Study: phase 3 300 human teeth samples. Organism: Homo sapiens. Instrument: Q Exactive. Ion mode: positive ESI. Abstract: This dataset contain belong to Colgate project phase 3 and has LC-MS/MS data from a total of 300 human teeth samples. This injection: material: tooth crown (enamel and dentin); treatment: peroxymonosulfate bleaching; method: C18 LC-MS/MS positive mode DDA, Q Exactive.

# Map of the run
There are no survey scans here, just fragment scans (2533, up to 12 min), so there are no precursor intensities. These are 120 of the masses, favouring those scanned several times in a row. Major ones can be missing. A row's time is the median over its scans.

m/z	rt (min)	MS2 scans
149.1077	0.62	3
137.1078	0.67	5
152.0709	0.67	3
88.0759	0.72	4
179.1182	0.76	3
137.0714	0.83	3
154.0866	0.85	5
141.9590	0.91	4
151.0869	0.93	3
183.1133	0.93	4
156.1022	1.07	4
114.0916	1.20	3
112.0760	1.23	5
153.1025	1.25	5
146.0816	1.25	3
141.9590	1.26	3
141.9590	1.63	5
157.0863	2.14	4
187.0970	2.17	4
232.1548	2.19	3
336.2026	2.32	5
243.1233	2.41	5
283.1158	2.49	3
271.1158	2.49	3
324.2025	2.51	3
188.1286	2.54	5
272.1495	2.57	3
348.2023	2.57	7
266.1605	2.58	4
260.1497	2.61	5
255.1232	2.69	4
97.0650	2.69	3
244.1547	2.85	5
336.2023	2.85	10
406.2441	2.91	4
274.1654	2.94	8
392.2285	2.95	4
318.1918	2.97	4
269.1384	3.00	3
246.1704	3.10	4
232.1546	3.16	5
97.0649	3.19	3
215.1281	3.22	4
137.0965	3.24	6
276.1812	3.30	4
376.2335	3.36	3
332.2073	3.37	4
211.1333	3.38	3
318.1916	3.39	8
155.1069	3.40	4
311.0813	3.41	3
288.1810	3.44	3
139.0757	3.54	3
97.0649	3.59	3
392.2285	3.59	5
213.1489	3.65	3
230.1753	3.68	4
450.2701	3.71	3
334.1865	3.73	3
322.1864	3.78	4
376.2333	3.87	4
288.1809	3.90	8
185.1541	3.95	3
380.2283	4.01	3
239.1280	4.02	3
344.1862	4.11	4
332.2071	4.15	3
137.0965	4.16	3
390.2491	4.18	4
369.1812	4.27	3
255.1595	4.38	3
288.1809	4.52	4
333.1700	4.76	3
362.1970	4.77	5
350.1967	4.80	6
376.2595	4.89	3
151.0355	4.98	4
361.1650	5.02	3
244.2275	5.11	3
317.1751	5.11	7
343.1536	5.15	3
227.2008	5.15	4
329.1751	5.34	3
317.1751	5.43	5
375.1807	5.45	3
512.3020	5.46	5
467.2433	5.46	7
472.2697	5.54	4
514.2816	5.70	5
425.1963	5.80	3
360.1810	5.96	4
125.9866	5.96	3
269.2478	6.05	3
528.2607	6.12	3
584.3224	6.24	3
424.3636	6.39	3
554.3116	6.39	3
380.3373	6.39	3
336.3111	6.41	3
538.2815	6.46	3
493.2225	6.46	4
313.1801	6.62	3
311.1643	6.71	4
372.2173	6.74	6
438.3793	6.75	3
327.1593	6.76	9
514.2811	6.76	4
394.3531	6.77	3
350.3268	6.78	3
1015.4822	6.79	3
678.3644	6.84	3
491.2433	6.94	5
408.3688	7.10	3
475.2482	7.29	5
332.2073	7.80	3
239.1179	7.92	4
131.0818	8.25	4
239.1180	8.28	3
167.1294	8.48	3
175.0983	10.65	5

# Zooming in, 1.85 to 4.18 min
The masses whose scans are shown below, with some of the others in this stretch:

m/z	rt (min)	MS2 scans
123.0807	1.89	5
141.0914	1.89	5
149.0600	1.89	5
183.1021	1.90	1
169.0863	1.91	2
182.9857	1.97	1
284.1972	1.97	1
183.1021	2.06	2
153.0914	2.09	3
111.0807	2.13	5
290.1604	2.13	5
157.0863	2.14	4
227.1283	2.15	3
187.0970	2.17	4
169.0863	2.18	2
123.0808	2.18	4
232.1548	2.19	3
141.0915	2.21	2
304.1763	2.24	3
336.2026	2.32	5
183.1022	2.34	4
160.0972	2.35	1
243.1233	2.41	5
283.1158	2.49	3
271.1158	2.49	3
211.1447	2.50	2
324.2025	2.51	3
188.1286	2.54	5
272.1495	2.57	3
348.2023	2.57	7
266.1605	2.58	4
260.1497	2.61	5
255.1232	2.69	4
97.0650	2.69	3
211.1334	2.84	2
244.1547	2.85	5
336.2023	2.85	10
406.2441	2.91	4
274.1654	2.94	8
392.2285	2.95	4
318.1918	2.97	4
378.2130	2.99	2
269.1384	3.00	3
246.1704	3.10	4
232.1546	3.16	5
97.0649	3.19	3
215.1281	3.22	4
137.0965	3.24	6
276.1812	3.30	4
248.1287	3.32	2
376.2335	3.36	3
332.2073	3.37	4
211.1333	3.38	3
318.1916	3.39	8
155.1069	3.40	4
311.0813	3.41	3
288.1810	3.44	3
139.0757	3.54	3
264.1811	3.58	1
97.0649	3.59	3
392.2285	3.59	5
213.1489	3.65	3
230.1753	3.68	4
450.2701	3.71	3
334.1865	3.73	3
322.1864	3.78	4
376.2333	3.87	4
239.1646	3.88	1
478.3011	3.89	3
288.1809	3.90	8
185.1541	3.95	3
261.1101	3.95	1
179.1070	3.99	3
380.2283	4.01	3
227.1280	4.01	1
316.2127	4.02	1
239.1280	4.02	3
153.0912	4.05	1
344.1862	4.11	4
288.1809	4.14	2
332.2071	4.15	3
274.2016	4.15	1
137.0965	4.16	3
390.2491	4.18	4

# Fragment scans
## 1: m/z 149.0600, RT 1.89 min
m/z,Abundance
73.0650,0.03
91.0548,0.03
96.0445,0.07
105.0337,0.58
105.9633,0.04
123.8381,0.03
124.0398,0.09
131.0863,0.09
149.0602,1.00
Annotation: Tentatively Cinnamic acid, O=C(O)C=Cc1ccccc1 (C9H8O2, [M+H]+). Estimated probability 0.56.
Assigned peaks:
  149.0602: C9H9O2+ (precursor)
  105.0337: C7H5O+ loss of C2H4O
  91.0548: C7H7+ loss of C2H2O2
Structure candidates for C9H8O2 [M+H]+, most likely first:
  Cinnamic acid, O=C(O)C=Cc1ccccc1: 56%
  Vinyl benzoate, C=COC(=O)c1ccccc1: 13%
  other: 31%

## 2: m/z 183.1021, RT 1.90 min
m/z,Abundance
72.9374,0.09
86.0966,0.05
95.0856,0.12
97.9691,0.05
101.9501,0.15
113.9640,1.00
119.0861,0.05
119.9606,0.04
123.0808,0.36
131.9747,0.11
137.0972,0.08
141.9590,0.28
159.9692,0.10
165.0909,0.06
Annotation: C10H15O3+; most likely C10H14O3 as [M+H]+. No structure assigned. Some main peaks are unassigned, so the spectrum may be mixed.

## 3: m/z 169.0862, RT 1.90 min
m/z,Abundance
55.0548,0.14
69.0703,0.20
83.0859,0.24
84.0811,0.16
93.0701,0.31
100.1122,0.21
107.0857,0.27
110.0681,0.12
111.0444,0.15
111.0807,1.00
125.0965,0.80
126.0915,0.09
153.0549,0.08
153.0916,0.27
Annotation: Neutral losses: CO2 to 125.0965, C3H2O3 to 83.0859. Small ions: 153.0916 C9H13O2+, 153.0549 C8H9O3+, 125.0965 C8H13O+, 111.0807 C7H11O+, 111.0444 C6H7O2+, 107.0857 C8H11+, 93.0701 C7H9+, 83.0859 C6H11+, 69.0703 C5H9+, 55.0548 C4H7+. Formula: undetermined. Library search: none.

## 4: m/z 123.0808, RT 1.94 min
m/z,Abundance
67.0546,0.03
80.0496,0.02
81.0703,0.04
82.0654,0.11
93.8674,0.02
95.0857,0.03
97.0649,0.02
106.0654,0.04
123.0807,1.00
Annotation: C8H11O+; most likely C8H10O as [M+H]+. No structure assigned.

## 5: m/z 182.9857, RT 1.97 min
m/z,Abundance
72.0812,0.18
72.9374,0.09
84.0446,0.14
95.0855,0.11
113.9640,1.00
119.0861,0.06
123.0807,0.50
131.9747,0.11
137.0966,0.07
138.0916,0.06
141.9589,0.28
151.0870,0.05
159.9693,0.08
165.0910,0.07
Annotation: Probably not a sample metabolite as such: iron adduct ion, FeC5H7N2O2+. Estimated probability 0.70.

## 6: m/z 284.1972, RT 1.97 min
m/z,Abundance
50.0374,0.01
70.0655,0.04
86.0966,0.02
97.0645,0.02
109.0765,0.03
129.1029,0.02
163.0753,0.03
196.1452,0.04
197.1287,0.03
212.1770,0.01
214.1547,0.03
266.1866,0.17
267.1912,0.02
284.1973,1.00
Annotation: Ion formula probably C14H26N3O3+. Estimated probability 0.87.
Assigned peaks:
  284.1973: C14H26N3O3+ (precursor)
  266.1866: C14H24N3O2+ loss of H2O
  214.1547: C10H20N3O2+ loss of C4H6O
  212.1770: C11H22N3O+ loss of C3H4O2
  197.1287: C10H17N2O2+ loss of C4H9NO
  196.1452: C10H18N3O+ loss of C4H8O2
  129.1029: C6H13N2O+
  109.0765: C6H9N2+
  97.0645: C6H9O+
  86.0966: C5H12N+
  70.0655: C4H8N+

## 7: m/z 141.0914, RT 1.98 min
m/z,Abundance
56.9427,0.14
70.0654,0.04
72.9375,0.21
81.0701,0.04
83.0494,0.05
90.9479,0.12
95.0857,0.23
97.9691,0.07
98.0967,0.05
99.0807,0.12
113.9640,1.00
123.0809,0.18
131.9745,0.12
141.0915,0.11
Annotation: C8H13O2+; most likely C8H12O2 as [M+H]+. No structure assigned. Some main peaks are unassigned, so the spectrum may be mixed.

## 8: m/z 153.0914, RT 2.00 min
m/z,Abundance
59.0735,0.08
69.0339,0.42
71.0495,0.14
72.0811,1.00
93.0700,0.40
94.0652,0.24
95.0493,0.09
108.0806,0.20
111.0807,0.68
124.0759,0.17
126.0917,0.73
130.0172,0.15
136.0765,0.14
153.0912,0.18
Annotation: Ion formula C9H13O2+; adduct and structure open.

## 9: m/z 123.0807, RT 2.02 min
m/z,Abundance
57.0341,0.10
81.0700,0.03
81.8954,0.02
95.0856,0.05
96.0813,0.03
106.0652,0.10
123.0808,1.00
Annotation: Ion formula C8H11O+; adduct and structure open. This scan alone may not settle the call. Estimated probability 0.94.
Assigned peaks:
  95.0856: C7H11+ loss of CO
  81.0700: C6H9+ loss of C2H2O
  57.0341: C3H5O+ loss of C5H6
Structure candidates for C8H10O [M+H]+, most likely first:
  1-cyclopenta-2,4-dien-1-ylpropan-1-one, CCC(=O)C1C=CC=C1: 9%
  bicyclo[2.2.1]hept-5-ene-2-carbaldehyde, O=CC1CC2C=CC1C2: 7%
  other: 84%

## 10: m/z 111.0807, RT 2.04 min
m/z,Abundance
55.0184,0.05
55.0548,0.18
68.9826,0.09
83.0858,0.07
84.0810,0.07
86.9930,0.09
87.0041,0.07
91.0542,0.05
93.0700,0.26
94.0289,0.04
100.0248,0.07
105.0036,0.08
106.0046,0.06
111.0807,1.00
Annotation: Neutral losses: H2O to 93.0700, CO to 83.0858, C4H8 to 55.0184. Small ions: 93.0700 C7H9+, 83.0858 C6H11+, 55.0548 C4H7+, 55.0184 C3H3O+. Formula: undetermined. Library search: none.

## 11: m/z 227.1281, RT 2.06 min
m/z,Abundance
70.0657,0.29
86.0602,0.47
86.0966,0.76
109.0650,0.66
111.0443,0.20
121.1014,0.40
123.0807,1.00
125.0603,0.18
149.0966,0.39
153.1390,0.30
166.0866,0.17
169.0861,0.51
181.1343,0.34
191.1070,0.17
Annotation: Neutral losses: 2 H2O to 191.1070. Small ions: 153.1390 C9H17N2+, 149.0966 C10H13O+, 125.0603 C7H9O2+, 121.1014 C9H13+, 111.0443 C6H7O2+, 109.0650 C7H9O+, 86.0966 C5H12N+, 70.0657 C4H8N+. Formula: undetermined. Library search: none.

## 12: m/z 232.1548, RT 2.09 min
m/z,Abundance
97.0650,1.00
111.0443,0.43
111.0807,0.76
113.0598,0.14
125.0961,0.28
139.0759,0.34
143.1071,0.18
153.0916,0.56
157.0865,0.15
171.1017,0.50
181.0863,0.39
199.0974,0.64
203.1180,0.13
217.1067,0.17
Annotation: C11H22NO4+; most likely C11H18O4 as [M+NH4]+. No structure assigned. Estimated probability 0.89.
Assigned peaks:
  171.1017: C9H15O3+ loss of C2H7NO
  157.0865: C8H13O3+ loss of C3H9NO
  153.0916: C9H13O2+
  143.1071: C8H15O2+ loss of C3H7NO2
  139.0759: C8H11O2+
  125.0961: C8H13O+
  113.0598: C6H9O2+
  111.0807: C7H11O+
  111.0443: C6H7O2+
  97.0650: C6H9O+

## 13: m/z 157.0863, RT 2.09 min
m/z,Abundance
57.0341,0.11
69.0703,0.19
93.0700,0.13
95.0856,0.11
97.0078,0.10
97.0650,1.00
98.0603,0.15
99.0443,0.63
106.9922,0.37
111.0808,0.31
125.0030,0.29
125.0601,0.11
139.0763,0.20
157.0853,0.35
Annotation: C8H13O3+; most likely C8H12O3 as [M+H]+. No structure assigned. Estimated probability 0.77.
Assigned peaks:
  157.0853: C8H13O3+ (precursor)
  139.0763: C8H11O2+ loss of H2O
  125.0601: C7H9O2+ loss of CH4O
  111.0808: C7H11O+ loss of CH2O2
  99.0443: C5H7O2+ loss of C3H6O
  97.0650: C6H9O+ loss of C2H4O2
  95.0856: C7H11+ loss of CH2O3
  93.0700: C7H9+ loss of CH2O2 + H2O
  69.0703: C5H9+ loss of C3H4O3
  57.0341: C3H5O+
Structure candidates for C8H12O3 [M+H]+, most likely first:
  octane-2,4,7-trione, CC(=O)CCC(=O)CC(C)=O: 6%
  octane-2,5,6-trione, CCC(=O)C(=O)CCC(C)=O: 4%
  other: 90%

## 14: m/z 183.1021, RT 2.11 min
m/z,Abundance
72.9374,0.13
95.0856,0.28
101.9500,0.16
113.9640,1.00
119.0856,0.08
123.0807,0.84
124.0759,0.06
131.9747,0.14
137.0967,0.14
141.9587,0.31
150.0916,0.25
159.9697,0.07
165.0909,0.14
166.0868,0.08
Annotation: C10H15O3+; most likely C10H14O3 as [M+H]+. No structure assigned. Some main peaks are unassigned, so the spectrum may be mixed.

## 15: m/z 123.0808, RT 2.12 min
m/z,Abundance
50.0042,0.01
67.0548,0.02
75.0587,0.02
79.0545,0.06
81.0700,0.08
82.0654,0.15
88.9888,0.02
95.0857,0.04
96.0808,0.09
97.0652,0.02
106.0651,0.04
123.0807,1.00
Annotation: C8H11O+; most likely C8H10O as [M+H]+. No structure assigned.

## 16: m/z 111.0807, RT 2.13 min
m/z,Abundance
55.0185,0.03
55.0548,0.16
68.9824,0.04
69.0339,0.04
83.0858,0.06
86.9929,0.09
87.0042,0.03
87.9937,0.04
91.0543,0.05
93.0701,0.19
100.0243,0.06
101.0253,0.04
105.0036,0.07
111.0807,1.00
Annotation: Ion formula C7H11O+; adduct and structure open.

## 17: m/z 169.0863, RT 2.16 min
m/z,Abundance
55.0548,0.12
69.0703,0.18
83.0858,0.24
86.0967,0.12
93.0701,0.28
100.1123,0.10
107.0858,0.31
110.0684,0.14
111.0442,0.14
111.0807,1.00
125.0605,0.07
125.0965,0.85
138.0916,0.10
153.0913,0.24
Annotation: Neutral losses: CO2 to 125.0965, C3H2O3 to 83.0858. Small ions: 125.0965 C8H13O+, 125.0605 C7H9O2+, 111.0807 C7H11O+, 111.0442 C6H7O2+, 107.0858 C8H11+, 93.0701 C7H9+, 83.0858 C6H11+, 69.0703 C5H9+, 55.0548 C4H7+. Formula: undetermined. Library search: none.

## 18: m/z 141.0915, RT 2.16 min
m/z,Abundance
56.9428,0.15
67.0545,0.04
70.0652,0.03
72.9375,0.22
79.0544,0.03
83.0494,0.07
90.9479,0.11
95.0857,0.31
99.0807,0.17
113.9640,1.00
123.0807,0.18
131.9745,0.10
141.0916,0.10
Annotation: C8H13O2+; most likely C8H12O2 as [M+H]+. No structure assigned. Some main peaks are unassigned, so the spectrum may be mixed.

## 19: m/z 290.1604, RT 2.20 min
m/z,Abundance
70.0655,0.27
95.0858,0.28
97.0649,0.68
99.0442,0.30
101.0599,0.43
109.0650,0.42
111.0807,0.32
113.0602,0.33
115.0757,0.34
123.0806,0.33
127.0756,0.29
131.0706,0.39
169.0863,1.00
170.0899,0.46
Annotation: Ion formula probably C13H24NO6+. Estimated probability 0.78.
Assigned peaks:
  169.0863: C9H13O3+
  131.0706: C6H11O3+
  127.0756: C7H11O2+
  115.0757: C6H11O2+
  113.0602: C6H9O2+
  111.0807: C7H11O+
  109.0650: C7H9O+
  101.0599: C5H9O2+
  99.0442: C5H7O2+
  97.0649: C6H9O+
  95.0858: C7H11+
  70.0655: C4H8N+
Structure candidates for C13H23NO6 [M+H]+, most likely first:
  diethyl 2-[(2S)-4-methyl-1-nitropentan-2-yl]propanedioate, CCOC(=O)C(C(=O)OCC)C(CC(C)C)C[N+](=O)[O-]: 18%
  other: 82%

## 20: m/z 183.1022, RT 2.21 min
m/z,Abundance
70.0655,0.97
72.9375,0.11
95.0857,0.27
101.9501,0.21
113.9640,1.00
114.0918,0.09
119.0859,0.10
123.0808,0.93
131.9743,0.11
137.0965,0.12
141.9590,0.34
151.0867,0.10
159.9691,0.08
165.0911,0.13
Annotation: Neutral losses: H2O to 165.0911, CH2O2 to 137.0965, CH2O2 + H2O to 119.0859. Small ions: 151.0867 C8H11N2O+, 137.0965 C9H13O+, 119.0859 C9H11+, 114.0918 C6H12NO+, 95.0857 C7H11+. Formula: undetermined. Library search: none.

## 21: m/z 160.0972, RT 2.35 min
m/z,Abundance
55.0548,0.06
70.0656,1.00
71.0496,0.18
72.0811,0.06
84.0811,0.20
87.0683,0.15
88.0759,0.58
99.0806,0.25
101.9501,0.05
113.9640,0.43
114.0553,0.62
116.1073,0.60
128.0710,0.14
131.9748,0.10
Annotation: C7H14NO3+; most likely C7H13NO3 as [M+H]+. No structure assigned. Estimated probability 0.91.
Assigned peaks:
  128.0710: C6H10NO2+ loss of CH4O
  116.1073: C6H14NO+ loss of CO2
  114.0553: C5H8NO2+ loss of C2H6O
  99.0806: C6H11O+ loss of CH3NO2
  88.0759: C4H10NO+ loss of C3H4O2
  84.0811: C5H10N+ loss of C2H4O3
  72.0811: C4H10N+ loss of C3H4O3
  71.0496: C4H7O+ loss of C3H7NO2
  70.0656: C4H8N+ loss of C3H6O3
  55.0548: C4H7+

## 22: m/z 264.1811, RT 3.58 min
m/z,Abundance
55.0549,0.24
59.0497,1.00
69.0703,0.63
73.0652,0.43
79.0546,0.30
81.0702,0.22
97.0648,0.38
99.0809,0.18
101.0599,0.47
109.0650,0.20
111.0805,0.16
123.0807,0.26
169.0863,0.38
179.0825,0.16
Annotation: C12H26NO5+; most likely C12H22O5 as [M+NH4]+. No structure assigned. Estimated probability 0.94.
Assigned peaks:
  169.0863: C9H13O3+
  111.0805: C7H11O+
  109.0650: C7H9O+
  101.0599: C5H9O2+
  99.0809: C6H11O+
  97.0648: C6H9O+
  81.0702: C6H9+
  79.0546: C6H7+
  73.0652: C4H9O+
  69.0703: C5H9+
  59.0497: C3H7O+
  55.0549: C4H7+

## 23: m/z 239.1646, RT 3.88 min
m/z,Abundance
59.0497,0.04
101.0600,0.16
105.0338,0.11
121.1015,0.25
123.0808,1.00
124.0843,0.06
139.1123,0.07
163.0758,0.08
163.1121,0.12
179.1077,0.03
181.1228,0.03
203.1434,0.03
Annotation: C14H23O3+; most likely C14H22O3 as [M+H]+. No structure assigned. Estimated probability 0.85.
Assigned peaks:
  163.1121: C11H15O+ loss of C3H8O2
  139.1123: C9H15O+
  121.1015: C9H13+
  105.0338: C7H5O+
  101.0600: C5H9O2+

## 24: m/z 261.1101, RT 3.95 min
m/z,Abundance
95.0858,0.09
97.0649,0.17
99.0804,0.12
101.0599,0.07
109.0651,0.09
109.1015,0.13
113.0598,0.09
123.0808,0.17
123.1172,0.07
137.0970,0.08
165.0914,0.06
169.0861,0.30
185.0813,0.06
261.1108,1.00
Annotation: Ion formula probably C13H18NaO4+. Estimated probability 0.55.
Assigned peaks:
  261.1108: C13H18NaO4+ (precursor)
  185.0813: C9H13O4+ loss of C4H5Na
  169.0861: C9H13O3+ loss of C4H5NaO
  165.0914: C10H13O2+ loss of C3H5NaO2
  137.0970: C9H13O+
  123.1172: C9H15+
  113.0598: C6H9O2+
  109.1015: C8H13+
  109.0651: C7H9O+
  101.0599: C5H9O2+
  99.0804: C6H11O+
  97.0649: C6H9O+
  95.0858: C7H11+

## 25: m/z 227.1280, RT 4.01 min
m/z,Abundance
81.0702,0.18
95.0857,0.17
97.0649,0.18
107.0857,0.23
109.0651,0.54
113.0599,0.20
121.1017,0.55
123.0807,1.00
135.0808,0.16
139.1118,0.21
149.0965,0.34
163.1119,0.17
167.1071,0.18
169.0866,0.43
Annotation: Neutral losses: C2H4O2 to 167.1071, CH2O2 + H2O to 163.1119, C5H8O4 to 95.0857, C6H10O4 to 81.0702. Tentative formulas, best first: C12H19O4+ 0.85. Under C12H19O4+: fragment formulas: 169.0866 C9H13O3+, 167.1071 C10H15O2+, 163.1119 C11H15O+, 149.0965 C10H13O+, 139.1118 C9H15O+, 135.0808 C9H11O+, 121.1017 C9H13+, 113.0599 C6H9O2+, 109.0651 C7H9O+, 107.0857 C8H11+, 97.0649 C6H9O+, 95.0857 C7H11+, 81.0702 C6H9+. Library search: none.

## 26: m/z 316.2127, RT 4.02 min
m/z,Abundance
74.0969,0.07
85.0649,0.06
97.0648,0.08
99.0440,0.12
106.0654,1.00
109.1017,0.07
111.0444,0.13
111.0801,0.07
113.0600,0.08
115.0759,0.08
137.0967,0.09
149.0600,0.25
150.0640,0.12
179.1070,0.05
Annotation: Ion formula probably C16H30NO5+. This scan alone may not settle the call. Estimated probability 0.80.
Assigned peaks:
  149.0600: C9H9O2+
  137.0967: C9H13O+
  115.0759: C6H11O2+
  113.0600: C6H9O2+
  111.0801: C7H11O+
  111.0444: C6H7O2+
  109.1017: C8H13+
  99.0440: C5H7O2+
  97.0648: C6H9O+
  85.0649: C5H9O+

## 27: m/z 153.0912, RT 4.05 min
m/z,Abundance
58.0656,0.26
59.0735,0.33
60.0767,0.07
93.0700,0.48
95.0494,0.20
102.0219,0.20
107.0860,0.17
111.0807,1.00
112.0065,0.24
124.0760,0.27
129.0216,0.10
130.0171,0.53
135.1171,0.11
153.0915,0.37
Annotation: Ion formula probably C9H13O2+. May be an in-source fragment.

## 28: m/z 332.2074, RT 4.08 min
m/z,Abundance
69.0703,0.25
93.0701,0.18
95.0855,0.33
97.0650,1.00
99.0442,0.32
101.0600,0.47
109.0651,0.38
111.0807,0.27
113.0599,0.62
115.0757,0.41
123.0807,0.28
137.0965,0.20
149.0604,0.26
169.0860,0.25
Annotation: C16H30NO6+; most likely C16H26O6 as [M+NH4]+. No structure assigned. Estimated probability 0.87.
Assigned peaks:
  169.0860: C9H13O3+
  149.0604: C9H9O2+
  137.0965: C9H13O+
  115.0757: C6H11O2+
  113.0599: C6H9O2+
  111.0807: C7H11O+
  109.0651: C7H9O+
  101.0600: C5H9O2+
  99.0442: C5H7O2+
  97.0650: C6H9O+
  95.0855: C7H11+
  93.0701: C7H9+
  69.0703: C5H9+

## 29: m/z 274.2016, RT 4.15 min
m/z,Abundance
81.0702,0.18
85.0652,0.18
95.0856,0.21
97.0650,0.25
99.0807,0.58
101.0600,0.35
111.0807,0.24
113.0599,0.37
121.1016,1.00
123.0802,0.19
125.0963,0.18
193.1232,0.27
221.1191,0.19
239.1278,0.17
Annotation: C14H28NO4+; most likely C14H24O4 as [M+NH4]+. No structure assigned. Estimated probability 0.83.
Assigned peaks:
  193.1232: C12H17O2+
  125.0963: C8H13O+
  121.1016: C9H13+
  113.0599: C6H9O2+
  111.0807: C7H11O+
  101.0600: C5H9O2+
  99.0807: C6H11O+
  97.0650: C6H9O+
  95.0856: C7H11+
  85.0652: C5H9O+
  81.0702: C6H9+

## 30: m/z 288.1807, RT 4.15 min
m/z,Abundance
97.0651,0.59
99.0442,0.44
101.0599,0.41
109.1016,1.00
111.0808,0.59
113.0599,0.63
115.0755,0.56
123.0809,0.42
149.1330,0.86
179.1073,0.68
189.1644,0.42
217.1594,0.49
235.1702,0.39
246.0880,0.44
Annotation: Ion formula probably C14H26NO5+. Estimated probability 0.76.
Assigned peaks:
  179.1073: C11H15O2+
  149.1330: C11H17+
  115.0755: C6H11O2+
  113.0599: C6H9O2+
  111.0808: C7H11O+
  109.1016: C8H13+
  101.0599: C5H9O2+
  99.0442: C5H7O2+
  97.0651: C6H9O+

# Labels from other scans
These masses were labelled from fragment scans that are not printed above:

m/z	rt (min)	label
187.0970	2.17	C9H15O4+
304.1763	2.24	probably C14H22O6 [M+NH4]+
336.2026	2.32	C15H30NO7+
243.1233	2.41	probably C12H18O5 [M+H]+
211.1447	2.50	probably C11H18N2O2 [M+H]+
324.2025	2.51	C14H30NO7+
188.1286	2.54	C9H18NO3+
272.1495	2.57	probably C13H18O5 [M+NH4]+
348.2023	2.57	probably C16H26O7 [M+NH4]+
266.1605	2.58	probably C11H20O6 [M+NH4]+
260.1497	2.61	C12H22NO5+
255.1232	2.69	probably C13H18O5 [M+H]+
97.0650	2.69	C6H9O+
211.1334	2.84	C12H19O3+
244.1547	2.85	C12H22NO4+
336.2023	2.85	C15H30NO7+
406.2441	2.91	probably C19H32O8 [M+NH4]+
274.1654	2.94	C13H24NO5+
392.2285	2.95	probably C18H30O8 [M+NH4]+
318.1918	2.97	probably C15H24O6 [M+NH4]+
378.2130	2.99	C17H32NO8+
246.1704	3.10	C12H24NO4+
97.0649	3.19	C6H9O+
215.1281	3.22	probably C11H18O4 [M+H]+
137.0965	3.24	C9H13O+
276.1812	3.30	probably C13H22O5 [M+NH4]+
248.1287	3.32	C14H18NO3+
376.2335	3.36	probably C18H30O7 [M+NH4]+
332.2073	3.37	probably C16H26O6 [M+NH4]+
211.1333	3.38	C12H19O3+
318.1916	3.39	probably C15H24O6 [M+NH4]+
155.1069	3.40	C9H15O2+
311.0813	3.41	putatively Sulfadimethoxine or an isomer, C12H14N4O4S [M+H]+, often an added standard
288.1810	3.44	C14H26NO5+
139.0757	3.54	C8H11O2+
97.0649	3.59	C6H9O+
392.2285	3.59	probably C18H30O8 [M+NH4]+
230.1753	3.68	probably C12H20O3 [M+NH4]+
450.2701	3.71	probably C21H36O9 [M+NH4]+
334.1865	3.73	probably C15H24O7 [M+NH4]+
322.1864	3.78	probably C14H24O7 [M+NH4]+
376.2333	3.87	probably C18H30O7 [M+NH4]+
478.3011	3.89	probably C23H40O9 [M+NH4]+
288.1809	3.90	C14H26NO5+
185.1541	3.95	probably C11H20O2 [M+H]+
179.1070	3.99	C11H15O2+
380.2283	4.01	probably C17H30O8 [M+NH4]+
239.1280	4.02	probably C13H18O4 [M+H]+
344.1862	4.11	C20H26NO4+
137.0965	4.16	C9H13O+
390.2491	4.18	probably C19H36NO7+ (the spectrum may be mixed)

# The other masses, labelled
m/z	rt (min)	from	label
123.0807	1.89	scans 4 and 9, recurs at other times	probably C8H10O [M+H]+ (perhaps background, or a peak's tail)
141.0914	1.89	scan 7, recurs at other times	probably C8H12O2 [M+H]+ (the spectrum may be mixed) (perhaps background, or a peak's tail)
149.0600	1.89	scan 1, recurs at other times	tentatively Cinnamic acid, C9H8O2 [M+H]+ (perhaps background, or a peak's tail)
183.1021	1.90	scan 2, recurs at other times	probably C10H14O3 [M+H]+ (the spectrum may be mixed) (perhaps background, or a peak's tail)
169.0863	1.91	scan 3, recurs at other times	unlabelled (perhaps background, or a peak's tail)
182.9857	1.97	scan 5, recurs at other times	probably an iron adduct ion (perhaps background, or a peak's tail)
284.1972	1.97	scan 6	tentatively C14H26N3O3+
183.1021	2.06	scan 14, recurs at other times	probably C10H14O3 [M+H]+ (the spectrum may be mixed) (perhaps background, or a peak's tail)
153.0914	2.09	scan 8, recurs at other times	probably C9H13O2+ (perhaps background, or a peak's tail)
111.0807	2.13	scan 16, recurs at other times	probably C7H11O+ (perhaps background, or a peak's tail)
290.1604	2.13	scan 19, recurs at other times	tentatively C13H24NO6+ (perhaps background, or a peak's tail)
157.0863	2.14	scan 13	probably C8H12O3 [M+H]+
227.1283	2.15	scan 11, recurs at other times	unlabelled (perhaps background, or a peak's tail)
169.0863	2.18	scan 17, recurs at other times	unlabelled (perhaps background, or a peak's tail)
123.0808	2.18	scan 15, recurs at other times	probably C8H10O [M+H]+ (perhaps background, or a peak's tail)
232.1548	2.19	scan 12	probably C11H18O4 [M+NH4]+
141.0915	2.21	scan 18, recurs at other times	probably C8H12O2 [M+H]+ (the spectrum may be mixed) (perhaps background, or a peak's tail)
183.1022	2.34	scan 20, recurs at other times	unlabelled (perhaps background, or a peak's tail)
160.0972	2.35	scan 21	probably C7H13NO3 [M+H]+
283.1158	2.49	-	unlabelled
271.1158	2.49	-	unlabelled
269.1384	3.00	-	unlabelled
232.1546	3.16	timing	probably [M+NH4]+ of the molecule that gives 215.1281 (C11H18O4)
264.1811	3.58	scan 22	probably C12H22O5 [M+NH4]+
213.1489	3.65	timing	probably [M+H]+ of the molecule that gives 230.1753 (C12H20O3)
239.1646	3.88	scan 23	probably C14H22O3 [M+H]+
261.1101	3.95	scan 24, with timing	probably [M+Na]+ of the molecule that gives 239.1280 (C13H18O4)
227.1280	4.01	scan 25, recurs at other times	unlabelled (perhaps background, or a peak's tail)
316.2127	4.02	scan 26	tentatively C16H30NO5+
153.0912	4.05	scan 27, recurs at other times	tentatively C9H13O2+ (perhaps background, or a peak's tail)
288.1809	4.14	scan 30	tentatively C14H26NO5+
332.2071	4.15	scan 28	probably C16H26O6 [M+NH4]+
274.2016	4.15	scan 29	probably C14H24O4 [M+NH4]+

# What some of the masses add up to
- At 3.22 min, 2 masses probably come from one molecule, C11H18O4: 215.1281 [M+H]+ and 232.1546 [M+NH4]+.
- At 3.68 min, 2 masses probably come from one molecule, C12H20O3: 230.1753 [M+NH4]+ and 213.1489 [M+H]+.
- At 4.02 min, 2 masses probably come from one molecule, C13H18O4: 239.1280 [M+H]+ and 261.1101 [M+Na]+.